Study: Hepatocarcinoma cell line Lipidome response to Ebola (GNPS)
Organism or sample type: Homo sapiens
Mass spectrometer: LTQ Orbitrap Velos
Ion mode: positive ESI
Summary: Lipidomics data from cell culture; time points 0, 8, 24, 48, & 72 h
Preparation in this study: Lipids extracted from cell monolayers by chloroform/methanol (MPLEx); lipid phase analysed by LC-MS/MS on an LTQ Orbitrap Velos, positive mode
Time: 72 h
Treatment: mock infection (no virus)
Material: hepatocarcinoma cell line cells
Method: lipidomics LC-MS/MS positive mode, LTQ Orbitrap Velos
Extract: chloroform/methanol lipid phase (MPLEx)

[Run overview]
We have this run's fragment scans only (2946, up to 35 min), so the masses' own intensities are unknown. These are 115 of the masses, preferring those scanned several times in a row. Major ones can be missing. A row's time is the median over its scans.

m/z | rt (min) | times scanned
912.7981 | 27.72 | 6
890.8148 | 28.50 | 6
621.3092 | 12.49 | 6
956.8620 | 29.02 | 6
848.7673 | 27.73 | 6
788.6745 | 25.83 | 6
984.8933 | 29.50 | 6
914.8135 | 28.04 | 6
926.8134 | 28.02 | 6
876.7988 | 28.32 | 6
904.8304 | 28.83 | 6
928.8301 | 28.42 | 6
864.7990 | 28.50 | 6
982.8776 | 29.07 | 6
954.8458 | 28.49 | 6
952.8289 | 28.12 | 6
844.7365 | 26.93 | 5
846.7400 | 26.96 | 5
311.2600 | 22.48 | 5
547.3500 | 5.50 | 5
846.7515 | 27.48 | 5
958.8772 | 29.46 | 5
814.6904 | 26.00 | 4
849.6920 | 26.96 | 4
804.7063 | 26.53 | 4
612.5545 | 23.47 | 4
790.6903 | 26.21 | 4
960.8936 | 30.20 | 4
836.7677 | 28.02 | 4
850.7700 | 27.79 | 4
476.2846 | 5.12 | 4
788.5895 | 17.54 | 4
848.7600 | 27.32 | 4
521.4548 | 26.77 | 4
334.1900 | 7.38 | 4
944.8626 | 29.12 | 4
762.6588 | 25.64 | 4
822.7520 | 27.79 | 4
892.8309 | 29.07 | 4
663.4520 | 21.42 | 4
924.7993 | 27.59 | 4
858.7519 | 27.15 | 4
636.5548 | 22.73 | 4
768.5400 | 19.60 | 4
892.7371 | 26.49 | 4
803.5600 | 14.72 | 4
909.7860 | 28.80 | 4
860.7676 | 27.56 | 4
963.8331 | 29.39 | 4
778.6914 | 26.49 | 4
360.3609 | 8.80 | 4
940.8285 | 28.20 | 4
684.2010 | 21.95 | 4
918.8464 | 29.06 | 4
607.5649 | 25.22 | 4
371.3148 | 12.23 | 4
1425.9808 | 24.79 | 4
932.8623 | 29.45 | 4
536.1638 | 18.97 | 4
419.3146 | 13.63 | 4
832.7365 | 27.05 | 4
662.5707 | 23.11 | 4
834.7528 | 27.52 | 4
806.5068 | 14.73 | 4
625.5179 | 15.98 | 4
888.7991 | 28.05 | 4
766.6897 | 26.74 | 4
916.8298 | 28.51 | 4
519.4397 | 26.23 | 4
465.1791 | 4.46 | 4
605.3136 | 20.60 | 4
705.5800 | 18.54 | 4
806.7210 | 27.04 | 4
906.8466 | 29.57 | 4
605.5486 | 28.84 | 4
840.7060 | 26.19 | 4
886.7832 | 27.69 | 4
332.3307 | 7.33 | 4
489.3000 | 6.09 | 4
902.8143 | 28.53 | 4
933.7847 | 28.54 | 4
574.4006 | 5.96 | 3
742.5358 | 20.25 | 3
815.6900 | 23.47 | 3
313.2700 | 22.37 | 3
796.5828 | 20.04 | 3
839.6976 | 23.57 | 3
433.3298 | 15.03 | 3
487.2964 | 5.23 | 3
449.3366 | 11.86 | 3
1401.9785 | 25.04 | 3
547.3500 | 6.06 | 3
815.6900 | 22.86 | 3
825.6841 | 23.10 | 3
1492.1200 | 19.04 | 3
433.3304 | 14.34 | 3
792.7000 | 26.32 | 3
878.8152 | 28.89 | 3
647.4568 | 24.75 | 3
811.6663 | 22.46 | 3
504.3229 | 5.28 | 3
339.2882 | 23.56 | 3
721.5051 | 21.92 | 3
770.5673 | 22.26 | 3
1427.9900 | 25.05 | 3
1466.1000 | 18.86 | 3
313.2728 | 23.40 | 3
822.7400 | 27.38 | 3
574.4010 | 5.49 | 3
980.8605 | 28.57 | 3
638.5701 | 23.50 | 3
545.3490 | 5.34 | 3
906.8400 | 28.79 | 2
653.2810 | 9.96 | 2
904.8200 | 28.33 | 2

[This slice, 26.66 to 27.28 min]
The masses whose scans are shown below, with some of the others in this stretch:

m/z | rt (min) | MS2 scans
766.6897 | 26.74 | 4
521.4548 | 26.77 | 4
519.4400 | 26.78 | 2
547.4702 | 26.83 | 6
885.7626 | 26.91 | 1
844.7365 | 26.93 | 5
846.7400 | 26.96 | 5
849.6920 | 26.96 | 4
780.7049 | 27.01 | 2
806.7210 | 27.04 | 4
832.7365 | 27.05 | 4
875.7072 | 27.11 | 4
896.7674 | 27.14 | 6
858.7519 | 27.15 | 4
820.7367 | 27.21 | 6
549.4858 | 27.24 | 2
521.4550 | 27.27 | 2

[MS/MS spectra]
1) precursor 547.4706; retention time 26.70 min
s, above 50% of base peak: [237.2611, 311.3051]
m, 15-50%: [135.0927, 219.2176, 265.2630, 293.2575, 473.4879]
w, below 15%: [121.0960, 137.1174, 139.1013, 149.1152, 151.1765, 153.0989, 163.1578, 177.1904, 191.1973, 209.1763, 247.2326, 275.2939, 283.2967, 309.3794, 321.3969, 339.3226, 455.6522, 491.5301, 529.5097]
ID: Tentative composition C35H63O4+. Much of the strong signal is not assigned to this ion.

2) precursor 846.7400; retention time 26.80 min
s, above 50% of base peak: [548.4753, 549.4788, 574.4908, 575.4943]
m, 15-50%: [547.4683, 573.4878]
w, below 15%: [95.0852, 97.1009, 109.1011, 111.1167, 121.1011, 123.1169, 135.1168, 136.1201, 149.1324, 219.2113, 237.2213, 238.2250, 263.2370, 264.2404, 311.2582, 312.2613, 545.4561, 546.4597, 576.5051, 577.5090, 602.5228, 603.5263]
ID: Low-mass fragments fit 135.1168 C10H15+, 123.1169 C9H15+, 121.1011 C9H13+, 109.1011 C8H13+, 95.0852 C7H11+.

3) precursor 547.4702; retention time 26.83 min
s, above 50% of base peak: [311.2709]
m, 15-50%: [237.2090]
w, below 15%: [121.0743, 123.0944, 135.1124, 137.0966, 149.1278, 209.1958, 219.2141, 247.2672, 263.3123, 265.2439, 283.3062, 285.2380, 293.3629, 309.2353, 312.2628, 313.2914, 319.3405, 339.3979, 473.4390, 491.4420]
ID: Tentative composition C35H63O4+. Much of the strong signal is not assigned to this ion.

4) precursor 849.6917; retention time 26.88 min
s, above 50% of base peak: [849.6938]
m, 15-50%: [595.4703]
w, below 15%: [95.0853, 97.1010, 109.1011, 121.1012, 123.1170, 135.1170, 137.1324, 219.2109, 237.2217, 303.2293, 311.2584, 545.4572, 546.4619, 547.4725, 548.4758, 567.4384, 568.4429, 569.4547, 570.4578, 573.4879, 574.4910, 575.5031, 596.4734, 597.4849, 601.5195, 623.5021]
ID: Tentative composition C53H94NaO6+.
Fragment ions:
95.0853 C7H11+
109.1011 C8H13+
121.1012 C9H13+
123.1170 C9H15+
135.1170 C10H15+
137.1324 C10H17+
219.2109 C16H27+
237.2217 C16H29O+
311.2584 C19H35O3+
545.4572 C35H61O4+
547.4725 C35H63O4+
573.4879 C37H65O4+
597.4849 C37H66NaO4+
601.5195 C39H69O4+
849.6938 C53H94NaO6+ (precursor)

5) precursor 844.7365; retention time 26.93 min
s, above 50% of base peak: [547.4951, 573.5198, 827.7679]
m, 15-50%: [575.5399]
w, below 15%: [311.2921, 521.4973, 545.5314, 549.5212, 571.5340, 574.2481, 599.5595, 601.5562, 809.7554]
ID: Composition C53H98NO6+; not identified further. This scan alone may not settle the call.

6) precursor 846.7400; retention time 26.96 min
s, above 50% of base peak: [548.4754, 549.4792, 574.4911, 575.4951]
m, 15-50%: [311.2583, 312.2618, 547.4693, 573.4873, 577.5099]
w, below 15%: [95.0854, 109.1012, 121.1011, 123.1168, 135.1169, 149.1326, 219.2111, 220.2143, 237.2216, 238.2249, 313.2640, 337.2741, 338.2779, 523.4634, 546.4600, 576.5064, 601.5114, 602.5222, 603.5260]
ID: Tentative composition C53H98NO6+. The selected precursor is its M+2 isotope peak.

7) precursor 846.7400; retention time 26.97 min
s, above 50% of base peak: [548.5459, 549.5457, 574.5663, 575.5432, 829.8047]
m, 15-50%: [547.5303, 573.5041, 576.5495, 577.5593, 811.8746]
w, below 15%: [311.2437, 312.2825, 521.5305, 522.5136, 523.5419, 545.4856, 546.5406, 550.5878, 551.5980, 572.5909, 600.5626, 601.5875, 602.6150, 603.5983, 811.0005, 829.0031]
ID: Tentative composition C53H98NO6+. The selected precursor is its M+2 isotope peak.

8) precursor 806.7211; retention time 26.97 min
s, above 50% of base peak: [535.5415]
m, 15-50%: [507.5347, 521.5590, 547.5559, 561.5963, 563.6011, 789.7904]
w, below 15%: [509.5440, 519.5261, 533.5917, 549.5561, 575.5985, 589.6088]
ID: Tentative composition C50H96NO6+. This scan alone may not settle the call.

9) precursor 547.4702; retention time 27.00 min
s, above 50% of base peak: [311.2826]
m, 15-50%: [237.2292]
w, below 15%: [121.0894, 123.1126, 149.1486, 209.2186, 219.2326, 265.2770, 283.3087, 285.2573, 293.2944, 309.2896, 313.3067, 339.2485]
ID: Composition C35H63O4+; not identified further. This scan alone may not settle the call. Much of the strong signal is not assigned to this ion.

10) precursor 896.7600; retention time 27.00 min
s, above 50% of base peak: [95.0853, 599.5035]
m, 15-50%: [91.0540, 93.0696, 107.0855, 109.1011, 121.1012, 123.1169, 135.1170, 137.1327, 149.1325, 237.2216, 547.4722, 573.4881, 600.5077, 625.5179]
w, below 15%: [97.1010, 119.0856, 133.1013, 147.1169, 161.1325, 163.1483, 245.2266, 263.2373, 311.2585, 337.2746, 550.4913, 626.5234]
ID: Low-mass fragments fit 163.1483 C12H19+, 161.1325 C12H17+, 149.1325 C11H17+, 147.1169 C11H15+, 137.1327 C10H17+, 135.1170 C10H15+, 133.1013 C10H13+, 123.1169 C9H15+, 121.1012 C9H13+, 119.0856 C9H11+, 109.1011 C8H13+, 107.0855 C8H11+, 97.1010 C7H13+, 95.0853 C7H11+, 93.0696 C7H9+, 91.0540 C7H7+. Commonly read as 91.0540 (benzyl or tropylium), though other structures fit.

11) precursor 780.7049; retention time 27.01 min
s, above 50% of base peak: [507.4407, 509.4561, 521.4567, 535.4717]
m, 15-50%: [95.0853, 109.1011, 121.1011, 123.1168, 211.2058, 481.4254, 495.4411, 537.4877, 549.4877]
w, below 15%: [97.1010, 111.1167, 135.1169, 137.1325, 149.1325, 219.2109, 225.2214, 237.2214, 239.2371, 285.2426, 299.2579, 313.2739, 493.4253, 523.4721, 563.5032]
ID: Level 3: TG 45:1 | C48H90O6 | [M+NH4]+.
Fragment ions:
95.0853 C7H11+
97.1010 C7H13+
109.1011 C8H13+
111.1167 C8H15+
121.1011 C9H13+
123.1168 C9H15+
135.1169 C10H15+
137.1325 C10H17+
149.1325 C11H17+
211.2058 C14H27O+
219.2109 C16H27+
225.2214 C15H29O+
237.2214 C16H29O+
239.2371 C16H31O+
285.2426 C17H33O3+
299.2579 C18H35O3+
313.2739 C19H37O3+
481.4254 C30H57O4+
493.4253 C31H57O4+
495.4411 C31H59O4+
507.4407 C32H59O4+
509.4561 C32H61O4+
521.4567 C33H61O4+
523.4721 C33H63O4+
535.4717 C34H63O4+
537.4877 C34H65O4+
549.4877 C35H65O4+
563.5032 C36H67O4+

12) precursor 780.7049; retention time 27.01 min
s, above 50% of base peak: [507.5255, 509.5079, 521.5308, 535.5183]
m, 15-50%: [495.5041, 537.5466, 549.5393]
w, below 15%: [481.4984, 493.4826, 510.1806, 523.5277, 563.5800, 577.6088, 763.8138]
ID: Composition C48H94NO6+; not identified further. This scan alone may not settle the call.

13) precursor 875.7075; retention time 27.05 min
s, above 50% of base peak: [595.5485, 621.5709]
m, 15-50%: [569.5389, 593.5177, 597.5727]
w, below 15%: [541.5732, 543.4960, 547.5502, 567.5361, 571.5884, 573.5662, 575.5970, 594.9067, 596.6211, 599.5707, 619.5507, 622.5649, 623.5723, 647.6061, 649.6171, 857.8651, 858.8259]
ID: Composition C55H96NaO6+; not identified further. This scan alone may not settle the call.

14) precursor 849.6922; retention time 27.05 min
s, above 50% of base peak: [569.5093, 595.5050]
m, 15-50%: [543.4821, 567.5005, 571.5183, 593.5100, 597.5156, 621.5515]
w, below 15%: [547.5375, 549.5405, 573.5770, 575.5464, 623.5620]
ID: Ion C53H94NaO6+, likely [M+Na]+ of C53H94O6; structure open. This scan alone may not settle the call.
Fragment ions:
567.5005 C35H67O5+
593.5100 C35H70NaO5+
595.5050 C38H68NaO3+
623.5620 C39H75O5+

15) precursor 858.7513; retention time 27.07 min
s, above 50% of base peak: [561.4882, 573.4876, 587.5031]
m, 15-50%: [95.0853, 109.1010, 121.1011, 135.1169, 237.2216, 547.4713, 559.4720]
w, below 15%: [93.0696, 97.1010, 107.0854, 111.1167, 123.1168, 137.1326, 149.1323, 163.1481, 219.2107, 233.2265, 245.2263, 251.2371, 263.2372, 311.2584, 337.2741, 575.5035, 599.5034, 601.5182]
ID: [M+NH4]+ of TG 51:4, C54H96O6 (rule-based lipid annotation).
Fragment ions:
93.0696 C7H9+
95.0853 C7H11+
97.1010 C7H13+
107.0854 C8H11+
109.1010 C8H13+
111.1167 C8H15+
121.1011 C9H13+
123.1168 C9H15+
135.1169 C10H15+
137.1326 C10H17+
149.1323 C11H17+
163.1481 C12H19+
219.2107 C16H27+
233.2265 C17H29+
237.2216 C16H29O+
245.2263 C18H29+
251.2371 C17H31O+
263.2372 C18H31O+
311.2584 C19H35O3+
337.2741 C21H37O3+
547.4713 C35H63O4+
559.4720 C36H63O4+
561.4882 C36H65O4+
573.4876 C37H65O4+
575.5035 C37H67O4+
587.5031 C38H67O4+
599.5034 C39H67O4+
601.5182 C39H69O4+

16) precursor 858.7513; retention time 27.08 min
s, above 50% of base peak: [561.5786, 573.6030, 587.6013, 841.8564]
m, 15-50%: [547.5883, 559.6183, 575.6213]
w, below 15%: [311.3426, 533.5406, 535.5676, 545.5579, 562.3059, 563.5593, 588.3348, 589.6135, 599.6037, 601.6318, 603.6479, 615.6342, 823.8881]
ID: Tentative composition C54H100NO6+.

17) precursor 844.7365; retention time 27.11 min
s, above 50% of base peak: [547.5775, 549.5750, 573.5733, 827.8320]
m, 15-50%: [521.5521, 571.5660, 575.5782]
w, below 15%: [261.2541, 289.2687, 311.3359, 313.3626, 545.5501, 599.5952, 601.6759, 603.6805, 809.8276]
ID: Appears at about the same time as scan 14, and the two masses fit one molecule, C53H94O6, as [M+Na]+ there and [M+NH4]+ here. The ion is then C53H98NO6+.

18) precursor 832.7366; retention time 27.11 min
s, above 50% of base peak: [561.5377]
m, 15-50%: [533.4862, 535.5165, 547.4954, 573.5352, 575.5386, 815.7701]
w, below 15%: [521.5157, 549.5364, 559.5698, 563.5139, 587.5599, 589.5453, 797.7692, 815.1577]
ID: Tentative composition C52H98NO6+.

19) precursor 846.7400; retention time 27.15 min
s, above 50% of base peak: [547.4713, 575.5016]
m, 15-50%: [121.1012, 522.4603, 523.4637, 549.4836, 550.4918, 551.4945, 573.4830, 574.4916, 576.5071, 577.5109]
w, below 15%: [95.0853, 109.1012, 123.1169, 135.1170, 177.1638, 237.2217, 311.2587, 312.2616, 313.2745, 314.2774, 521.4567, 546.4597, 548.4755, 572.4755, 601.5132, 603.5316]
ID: Tentative composition C53H98NO6+. The selected precursor is its M+2 isotope peak.

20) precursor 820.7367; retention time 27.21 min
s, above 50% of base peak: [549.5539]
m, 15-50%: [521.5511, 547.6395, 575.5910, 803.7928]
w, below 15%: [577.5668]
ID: Tentative composition C51H98NO6+. Much of the strong signal is not assigned to this ion.

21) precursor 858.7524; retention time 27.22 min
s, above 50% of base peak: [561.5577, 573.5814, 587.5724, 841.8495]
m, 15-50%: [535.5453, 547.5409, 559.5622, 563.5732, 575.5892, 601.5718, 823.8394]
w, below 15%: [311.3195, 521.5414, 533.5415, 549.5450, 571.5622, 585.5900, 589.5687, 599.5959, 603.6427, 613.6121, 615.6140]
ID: Tentative composition C54H100NO6+.

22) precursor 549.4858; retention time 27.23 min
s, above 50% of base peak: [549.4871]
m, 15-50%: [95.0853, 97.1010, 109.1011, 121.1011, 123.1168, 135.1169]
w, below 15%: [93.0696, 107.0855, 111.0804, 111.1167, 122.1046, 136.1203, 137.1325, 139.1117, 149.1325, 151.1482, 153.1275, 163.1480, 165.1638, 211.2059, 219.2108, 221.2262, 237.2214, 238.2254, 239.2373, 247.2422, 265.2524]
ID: Composition C35H65O4+; not identified further.
Fragment ions:
93.0696 C7H9+
95.0853 C7H11+
97.1010 C7H13+
107.0855 C8H11+
109.1011 C8H13+
111.0804 C7H11O+
111.1167 C8H15+
121.1011 C9H13+
123.1168 C9H15+
135.1169 C10H15+
137.1325 C10H17+
139.1117 C9H15O+
149.1325 C11H17+
151.1482 C11H19+
153.1275 C10H17O+
163.1480 C12H19+
165.1638 C12H21+
211.2059 C14H27O+
219.2108 C16H27+
221.2262 C16H29+
237.2214 C16H29O+
239.2373 C16H31O+
247.2422 C18H31+
265.2524 C18H33O+
549.4871 C35H65O4+ (precursor)

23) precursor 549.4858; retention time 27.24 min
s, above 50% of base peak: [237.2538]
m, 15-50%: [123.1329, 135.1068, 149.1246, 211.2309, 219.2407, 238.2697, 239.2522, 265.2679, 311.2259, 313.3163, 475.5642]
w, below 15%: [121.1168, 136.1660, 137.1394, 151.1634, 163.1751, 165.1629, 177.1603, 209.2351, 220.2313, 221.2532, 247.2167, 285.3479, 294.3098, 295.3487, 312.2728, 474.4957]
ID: Tentative composition C35H65O4+. This scan alone may not settle the call. Much of the strong signal is not assigned to this ion.

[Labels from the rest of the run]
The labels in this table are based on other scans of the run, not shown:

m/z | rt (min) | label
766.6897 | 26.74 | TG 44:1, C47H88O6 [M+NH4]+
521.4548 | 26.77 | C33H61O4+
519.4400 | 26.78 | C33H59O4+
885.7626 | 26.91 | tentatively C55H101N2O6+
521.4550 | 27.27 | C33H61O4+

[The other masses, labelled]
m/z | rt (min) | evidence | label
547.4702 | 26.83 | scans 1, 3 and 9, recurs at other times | tentatively C35H63O4+ (the spectrum may be mixed) (perhaps background, or a peak's tail)
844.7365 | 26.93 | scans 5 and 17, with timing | probably [M+NH4]+ of the molecule that gives 849.6920 (C53H94O6)
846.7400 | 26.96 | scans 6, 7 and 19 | perhaps an isotope peak of C53H98NO6+
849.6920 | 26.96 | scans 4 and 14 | probably C53H94O6 [M+Na]+
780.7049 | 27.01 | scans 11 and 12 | TG 45:1, C48H90O6 [M+NH4]+
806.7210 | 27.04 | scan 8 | tentatively C50H96NO6+
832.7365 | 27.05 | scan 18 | tentatively C52H98NO6+
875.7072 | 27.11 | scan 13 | probably C55H96NaO6+
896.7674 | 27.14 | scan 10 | unknown
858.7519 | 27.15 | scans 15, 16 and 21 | TG 51:4, C54H96O6 [M+NH4]+
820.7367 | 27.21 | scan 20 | tentatively C51H98NO6+ (the spectrum may be mixed)
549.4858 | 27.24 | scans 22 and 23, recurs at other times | C35H65O4+ (perhaps background, or a peak's tail)

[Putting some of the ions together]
- At 26.96 min, 2 masses probably come from one molecule, C53H94O6: 849.6920 [M+Na]+ and 844.7365 [M+NH4]+.